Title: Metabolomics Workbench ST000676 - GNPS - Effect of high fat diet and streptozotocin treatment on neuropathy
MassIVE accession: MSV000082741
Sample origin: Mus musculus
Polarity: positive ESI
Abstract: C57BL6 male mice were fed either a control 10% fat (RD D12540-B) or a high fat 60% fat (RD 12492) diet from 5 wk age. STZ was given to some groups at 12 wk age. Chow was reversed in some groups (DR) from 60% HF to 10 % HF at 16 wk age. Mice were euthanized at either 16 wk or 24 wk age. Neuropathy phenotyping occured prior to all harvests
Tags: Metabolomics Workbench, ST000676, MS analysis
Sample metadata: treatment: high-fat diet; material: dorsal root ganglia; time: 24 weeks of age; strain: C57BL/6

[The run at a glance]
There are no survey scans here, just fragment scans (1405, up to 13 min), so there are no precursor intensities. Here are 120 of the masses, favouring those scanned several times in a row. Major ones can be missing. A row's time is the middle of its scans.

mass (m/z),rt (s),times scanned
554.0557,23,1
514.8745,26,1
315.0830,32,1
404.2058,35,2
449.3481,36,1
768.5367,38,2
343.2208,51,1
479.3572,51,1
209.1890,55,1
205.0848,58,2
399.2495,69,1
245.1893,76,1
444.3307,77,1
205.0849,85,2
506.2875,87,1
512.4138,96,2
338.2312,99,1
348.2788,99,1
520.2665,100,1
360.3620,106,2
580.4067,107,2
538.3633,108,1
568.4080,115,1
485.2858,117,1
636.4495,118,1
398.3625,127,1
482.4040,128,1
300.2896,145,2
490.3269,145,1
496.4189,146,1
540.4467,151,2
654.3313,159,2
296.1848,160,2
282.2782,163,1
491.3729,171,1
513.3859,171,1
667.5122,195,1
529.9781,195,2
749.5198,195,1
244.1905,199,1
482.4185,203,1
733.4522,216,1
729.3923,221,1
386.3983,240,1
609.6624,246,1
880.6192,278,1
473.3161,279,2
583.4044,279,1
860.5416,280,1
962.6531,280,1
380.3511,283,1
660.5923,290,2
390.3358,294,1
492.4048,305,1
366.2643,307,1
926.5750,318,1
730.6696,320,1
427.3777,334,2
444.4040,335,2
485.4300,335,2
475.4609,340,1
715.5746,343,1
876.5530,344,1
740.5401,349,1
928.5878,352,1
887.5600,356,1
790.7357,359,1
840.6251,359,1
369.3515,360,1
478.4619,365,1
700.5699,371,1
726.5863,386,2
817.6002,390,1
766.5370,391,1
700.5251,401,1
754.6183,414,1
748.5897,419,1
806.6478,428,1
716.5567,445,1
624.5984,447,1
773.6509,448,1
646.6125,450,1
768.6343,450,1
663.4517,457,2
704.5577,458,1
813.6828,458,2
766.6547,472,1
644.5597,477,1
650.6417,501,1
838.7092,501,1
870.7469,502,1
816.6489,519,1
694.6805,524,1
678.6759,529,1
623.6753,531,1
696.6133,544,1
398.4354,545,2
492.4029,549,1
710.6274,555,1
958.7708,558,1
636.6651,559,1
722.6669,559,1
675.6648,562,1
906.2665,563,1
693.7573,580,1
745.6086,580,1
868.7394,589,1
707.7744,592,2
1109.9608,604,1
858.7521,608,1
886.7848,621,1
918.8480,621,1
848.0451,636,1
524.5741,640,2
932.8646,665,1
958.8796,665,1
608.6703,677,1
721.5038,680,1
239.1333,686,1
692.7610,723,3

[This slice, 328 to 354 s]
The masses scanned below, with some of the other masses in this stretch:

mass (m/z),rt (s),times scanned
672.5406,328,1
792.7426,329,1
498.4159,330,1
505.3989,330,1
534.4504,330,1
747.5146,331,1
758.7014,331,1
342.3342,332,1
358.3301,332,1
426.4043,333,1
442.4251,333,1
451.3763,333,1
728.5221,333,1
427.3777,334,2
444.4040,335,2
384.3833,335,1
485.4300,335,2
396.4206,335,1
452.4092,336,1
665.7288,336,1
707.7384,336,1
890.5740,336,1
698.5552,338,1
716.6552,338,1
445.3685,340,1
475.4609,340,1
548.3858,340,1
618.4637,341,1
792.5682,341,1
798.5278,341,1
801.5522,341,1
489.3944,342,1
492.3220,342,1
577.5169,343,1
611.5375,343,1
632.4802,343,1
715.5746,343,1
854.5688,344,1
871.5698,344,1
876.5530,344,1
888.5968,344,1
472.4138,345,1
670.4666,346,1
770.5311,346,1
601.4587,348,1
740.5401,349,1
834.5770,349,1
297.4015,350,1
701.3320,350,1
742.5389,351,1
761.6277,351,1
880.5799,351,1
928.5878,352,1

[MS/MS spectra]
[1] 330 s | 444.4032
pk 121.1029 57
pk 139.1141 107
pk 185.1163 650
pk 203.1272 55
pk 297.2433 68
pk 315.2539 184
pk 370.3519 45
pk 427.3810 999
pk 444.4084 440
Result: Ion formula C26H54NO4+; adduct and structure open. This ion alone may not settle the call.

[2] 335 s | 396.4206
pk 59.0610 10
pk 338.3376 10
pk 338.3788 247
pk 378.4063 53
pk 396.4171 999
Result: Candidate ion formulas, none certain: C26H54NO+ 0.91. Top candidate: [M+H]+ of C26H53NO. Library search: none.

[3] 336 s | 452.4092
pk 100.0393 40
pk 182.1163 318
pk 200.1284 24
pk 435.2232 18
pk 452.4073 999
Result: Likely formula C28H53NO3 ([M+H]+, ion C28H54NO3+).
Peak formulas, by exact mass:
100.0393 C4H6NO2+
182.1163 C10H16NO2+
200.1284 C10H18NO3+
452.4073 precursor
Possible structures for C28H53NO3 [M+H]+ (probability):
0.21 CCCCCCCCCCCCCCCCCCOC(=O)CCC(=O)NC1CCCCC1 (in silico)
0.79 not listed

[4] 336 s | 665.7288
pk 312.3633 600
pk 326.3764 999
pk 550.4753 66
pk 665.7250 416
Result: Candidate ion formulas, none certain: C44H93N2O+ 0.35. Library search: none.

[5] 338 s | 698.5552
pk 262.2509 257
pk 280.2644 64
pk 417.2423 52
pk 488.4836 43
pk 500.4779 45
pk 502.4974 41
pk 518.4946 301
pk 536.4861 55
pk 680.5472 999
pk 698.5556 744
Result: A weak lead: HexCer 34:2;O2, C40H75NO8, [M+H]+.
Peak formulas, by exact mass:
262.2509 C18H32N+
280.2644 C18H34NO+
488.4836 C33H62NO+
502.4974 C34H64NO+
518.4946 C34H64NO2+
680.5472 C40H74NO7+ loss of H2O
698.5556 precursor

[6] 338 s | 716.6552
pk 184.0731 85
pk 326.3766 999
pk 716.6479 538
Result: Candidate ion formulas, none certain: C46H86NO4+ 0.66. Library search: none.

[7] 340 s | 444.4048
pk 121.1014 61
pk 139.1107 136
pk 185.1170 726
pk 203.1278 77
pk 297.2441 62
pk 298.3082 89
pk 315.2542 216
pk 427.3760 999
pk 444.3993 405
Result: Ion formula C26H54NO4+; adduct and structure open. Class: Fatty Acyls.
Peak formulas, by exact mass:
121.1014 C9H13+
139.1107 C9H15O+
185.1170 C10H17O3+
203.1278 C10H19O4+
298.3082 C19H40NO+
315.2542 C18H35O4+
427.3760 C26H51O4+ loss of NH3
444.3993 precursor

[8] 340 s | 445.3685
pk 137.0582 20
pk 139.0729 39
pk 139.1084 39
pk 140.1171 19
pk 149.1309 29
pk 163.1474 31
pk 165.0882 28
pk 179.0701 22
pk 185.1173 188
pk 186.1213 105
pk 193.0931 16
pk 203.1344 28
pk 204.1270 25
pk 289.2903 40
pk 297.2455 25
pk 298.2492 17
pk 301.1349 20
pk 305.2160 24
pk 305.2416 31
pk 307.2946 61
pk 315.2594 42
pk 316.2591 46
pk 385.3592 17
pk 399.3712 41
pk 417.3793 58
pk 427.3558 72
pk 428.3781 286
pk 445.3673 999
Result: Best ion formula, uncertain: C29H49O3+. This scan alone may not settle the call.

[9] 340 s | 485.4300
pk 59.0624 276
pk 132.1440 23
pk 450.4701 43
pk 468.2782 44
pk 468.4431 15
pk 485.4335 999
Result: Ion formula C28H57N2O4+; adduct and structure open. This ion alone may not settle the call.

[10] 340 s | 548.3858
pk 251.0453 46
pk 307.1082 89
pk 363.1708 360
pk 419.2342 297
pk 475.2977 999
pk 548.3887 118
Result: Candidate ion formulas, none certain: C32H55NO4P+ 0.89. Top candidate: [M+H]+ of C32H54NO4P. Under C32H55NO4P+: fragments: 475.2977 C28H44O4P+, 419.2342 C24H36O4P+, 363.1708 C20H28O4P+, 307.1082 C16H20O4P+, 251.0453 C12H12O4P+. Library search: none.

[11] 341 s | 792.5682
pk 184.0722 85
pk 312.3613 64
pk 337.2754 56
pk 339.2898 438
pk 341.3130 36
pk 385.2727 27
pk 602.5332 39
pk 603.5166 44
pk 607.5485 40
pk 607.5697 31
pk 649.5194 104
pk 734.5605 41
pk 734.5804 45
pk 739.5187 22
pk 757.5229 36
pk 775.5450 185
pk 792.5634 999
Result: Losses from the precursor: NH3 to 775.5450. No confident formula. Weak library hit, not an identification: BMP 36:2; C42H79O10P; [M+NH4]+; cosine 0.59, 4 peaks.

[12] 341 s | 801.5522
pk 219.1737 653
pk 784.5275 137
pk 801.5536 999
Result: [M+NH4]+ of C48H69N3O6; best candidate, uncertain: Irganox 3114, CC(C)(C)c1cc(Cn2c(=O)n(Cc3cc(C(C)(C)C)c(O)c(C(C)(C)C)c3)c(=O)n(Cc3cc(C(C)(C)C)c(O)c(C(C)(C)C)c3)c2=O)cc(C(C)(C)C)c1O.
Peak formulas, by exact mass:
219.1737 C15H23O+
784.5275 C48H70N3O6+ loss of NH3
801.5536 precursor
Possible structures for C48H69N3O6 [M+NH4]+ (probability):
0.65 Irganox 3114, CC(C)(C)c1cc(Cn2c(=O)n(Cc3cc(C(C)(C)C)c(O)c(C(C)(C)C)c3)c(=O)n(Cc3cc(C(C)(C)C)c(O)c(C(C)(C)C)c3)c2=O)cc(C(C)(C)C)c1O
0.35 not listed

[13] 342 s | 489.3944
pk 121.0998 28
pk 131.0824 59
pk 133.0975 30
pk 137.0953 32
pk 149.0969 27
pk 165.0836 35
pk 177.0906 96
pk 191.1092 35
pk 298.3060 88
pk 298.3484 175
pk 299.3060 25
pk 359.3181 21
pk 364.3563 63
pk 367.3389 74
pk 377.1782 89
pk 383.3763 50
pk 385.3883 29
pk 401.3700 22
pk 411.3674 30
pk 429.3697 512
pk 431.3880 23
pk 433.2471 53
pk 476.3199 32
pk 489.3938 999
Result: Best ion formula, uncertain: C31H53O4+.
Peak formulas, by exact mass:
137.0953 C9H13O+
149.0969 C10H13O+
177.0906 C11H13O2+
429.3697 C29H49O2+ loss of C2H4O2
431.3880 C29H51O2+ loss of C2H2O2
489.3938 precursor

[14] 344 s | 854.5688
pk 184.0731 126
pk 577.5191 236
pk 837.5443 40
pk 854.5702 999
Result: Best ion formula, uncertain: C43H85NO13P+.
Peak formulas, by exact mass:
184.0731 C5H15NO4P+
577.5191 C37H69O4+
837.5443 C43H82O13P+ loss of NH3
854.5702 precursor

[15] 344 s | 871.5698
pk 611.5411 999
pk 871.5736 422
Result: Likely the lipid PI O-38:5 (C47H83O12P, [M+H]+). This scan alone may not settle the call.
Peak formulas, by exact mass:
611.5411 C41H71O3+
871.5736 precursor

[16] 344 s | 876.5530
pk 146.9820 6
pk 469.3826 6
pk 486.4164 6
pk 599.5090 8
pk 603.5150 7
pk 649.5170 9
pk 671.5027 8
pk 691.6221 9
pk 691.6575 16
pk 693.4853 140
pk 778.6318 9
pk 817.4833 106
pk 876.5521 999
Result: Likely formula C50H80NO8P ([M+Na]+, ion C50H80NNaO8P+).
Peak formulas, by exact mass:
146.9820 C2H5NaO4P+
876.5521 precursor

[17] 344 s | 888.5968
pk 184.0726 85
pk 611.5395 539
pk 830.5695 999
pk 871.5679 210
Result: Comes out with scan 15, and together they fit one molecule, C47H83O12P, as [M+H]+ there and [M+NH4]+ here. The ion is then C47H87NO12P+.
Peak formulas, by exact mass:
184.0726 C5H15NO4P+
611.5395 C41H71O3+
830.5695 C45H83O11P+•
871.5679 C47H84O12P+ loss of NH3

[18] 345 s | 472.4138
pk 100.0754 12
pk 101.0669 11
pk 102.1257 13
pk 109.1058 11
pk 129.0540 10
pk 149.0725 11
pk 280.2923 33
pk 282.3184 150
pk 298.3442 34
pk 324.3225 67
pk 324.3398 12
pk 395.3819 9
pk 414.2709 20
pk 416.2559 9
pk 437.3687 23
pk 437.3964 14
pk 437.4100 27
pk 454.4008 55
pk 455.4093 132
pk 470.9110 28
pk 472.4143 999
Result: Ion formula C31H54NO2+; adduct and structure open. This ion alone may not settle the call.

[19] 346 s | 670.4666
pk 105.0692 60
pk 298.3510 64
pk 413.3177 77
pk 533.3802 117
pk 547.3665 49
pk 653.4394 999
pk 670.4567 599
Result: Losses from the precursor: NH3 to 653.4394. By mass alone: 105.0692 C8H9+. No confident formula. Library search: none.

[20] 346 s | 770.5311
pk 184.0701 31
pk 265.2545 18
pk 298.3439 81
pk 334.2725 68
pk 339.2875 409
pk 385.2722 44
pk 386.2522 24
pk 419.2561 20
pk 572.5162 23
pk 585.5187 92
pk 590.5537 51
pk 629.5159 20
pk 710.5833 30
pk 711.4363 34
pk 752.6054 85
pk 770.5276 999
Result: Likely formula C42H76NO9P ([M+H]+, ion C42H77NO9P+).
Peak formulas, by exact mass:
334.2725 C21H36NO2+
339.2875 C21H39O3+
386.2522 C20H36NO6+
629.5159 C40H69O5+
770.5276 precursor

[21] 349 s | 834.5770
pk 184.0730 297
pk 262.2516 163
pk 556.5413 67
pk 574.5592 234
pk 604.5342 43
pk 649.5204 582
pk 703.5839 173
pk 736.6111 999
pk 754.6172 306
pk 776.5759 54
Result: Likely the lipid SHexCer 38:2;O2 (C44H83NO11S, [M+H]+).
Peak formulas, by exact mass:
262.2516 C18H32N+
604.5342 C35H74NO4S+
736.6111 C44H82NO7+ loss of H2O4S
754.6172 C44H84NO8+ loss of SO3

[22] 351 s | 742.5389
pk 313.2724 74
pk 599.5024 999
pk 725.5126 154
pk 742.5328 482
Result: Tentatively CCCCCC=CCC=CCC=CCC=CCCCC(=O)OC(COC(=O)CCCCCCCCCCCCCCC)COP(=O)(O)OCC or a related isomer (C41H73O8P, [M+NH4]+).
Peak formulas, by exact mass:
313.2724 C19H37O3+
599.5024 C39H67O4+
725.5126 C41H74O8P+ loss of NH3
742.5328 precursor

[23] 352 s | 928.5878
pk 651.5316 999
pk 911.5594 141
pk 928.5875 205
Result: A weak lead: PI 40:6, C49H83O13P, [M+NH4]+.
Peak formulas, by exact mass:
911.5594 C49H84O13P+ loss of NH3
928.5875 precursor

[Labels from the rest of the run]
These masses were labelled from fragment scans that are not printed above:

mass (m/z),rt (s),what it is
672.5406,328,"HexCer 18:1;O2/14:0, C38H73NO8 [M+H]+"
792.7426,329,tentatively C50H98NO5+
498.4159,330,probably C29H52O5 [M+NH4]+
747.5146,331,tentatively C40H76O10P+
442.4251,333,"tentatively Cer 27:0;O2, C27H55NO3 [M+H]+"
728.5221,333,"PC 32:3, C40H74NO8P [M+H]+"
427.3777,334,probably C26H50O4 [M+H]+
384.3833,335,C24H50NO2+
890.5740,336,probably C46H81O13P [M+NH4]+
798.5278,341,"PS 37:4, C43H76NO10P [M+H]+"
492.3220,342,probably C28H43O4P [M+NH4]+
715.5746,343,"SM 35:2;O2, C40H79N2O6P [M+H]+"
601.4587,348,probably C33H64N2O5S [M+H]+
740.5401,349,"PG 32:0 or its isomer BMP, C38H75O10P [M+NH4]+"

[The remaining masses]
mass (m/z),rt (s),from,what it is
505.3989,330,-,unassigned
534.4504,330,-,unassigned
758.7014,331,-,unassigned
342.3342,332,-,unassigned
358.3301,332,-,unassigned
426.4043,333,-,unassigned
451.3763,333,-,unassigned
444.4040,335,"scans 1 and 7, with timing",probably [M+NH4]+ of the molecule that gives 427.3777 (C26H50O4)
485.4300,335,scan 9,probably C28H57N2O4+
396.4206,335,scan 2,unassigned
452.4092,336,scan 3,probably C28H53NO3 [M+H]+
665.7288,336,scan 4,unassigned
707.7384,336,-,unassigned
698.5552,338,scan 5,"tentatively HexCer 34:2;O2, C40H75NO8 [M+H]+"
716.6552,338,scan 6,unassigned
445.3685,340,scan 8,tentatively C29H49O3+
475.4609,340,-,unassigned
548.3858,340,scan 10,unassigned
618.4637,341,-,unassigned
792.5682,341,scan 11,unassigned
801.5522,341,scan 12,"tentatively Irganox 3114, C48H69N3O6 [M+NH4]+, usually a lab contaminant"
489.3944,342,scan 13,tentatively C31H53O4+
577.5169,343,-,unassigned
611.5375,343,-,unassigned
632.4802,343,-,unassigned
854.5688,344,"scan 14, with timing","tentatively C43H85NO13P+, though it may just be [M+H]+ of the molecule that gives 876.5530 (C50H80NO8P)"
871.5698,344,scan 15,"likely PI O-38:5, C47H83O12P [M+H]+"
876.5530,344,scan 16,probably C50H80NO8P [M+Na]+
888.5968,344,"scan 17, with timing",probably [M+NH4]+ of the molecule that gives 871.5698 (likely PI O-38:5)
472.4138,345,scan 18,probably C31H54NO2+
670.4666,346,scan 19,unassigned
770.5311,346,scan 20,probably C42H76NO9P [M+H]+
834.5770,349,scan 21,"likely SHexCer 38:2;O2, C44H83NO11S [M+H]+"
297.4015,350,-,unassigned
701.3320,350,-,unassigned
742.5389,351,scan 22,"tentatively CCCCCC=CCC=CCC=CCC=CCCCC(=O)OC(COC(=O)CCCCCCCCCCCCCCC)COP(=O)(O)OCC or an isomer, C41H73O8P [M+NH4]+"
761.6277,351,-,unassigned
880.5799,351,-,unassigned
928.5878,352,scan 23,"tentatively PI 40:6, C49H83O13P [M+NH4]+"

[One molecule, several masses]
- At 334 s, 2 masses probably come from one molecule, C26H50O4: 427.3777 [M+H]+ and 444.4040 [M+NH4]+.
- At 344 s, 2 masses probably come from one molecule, likely PI O-38:5 (C47H83O12P): 871.5698 [M+H]+ and 888.5968 [M+NH4]+.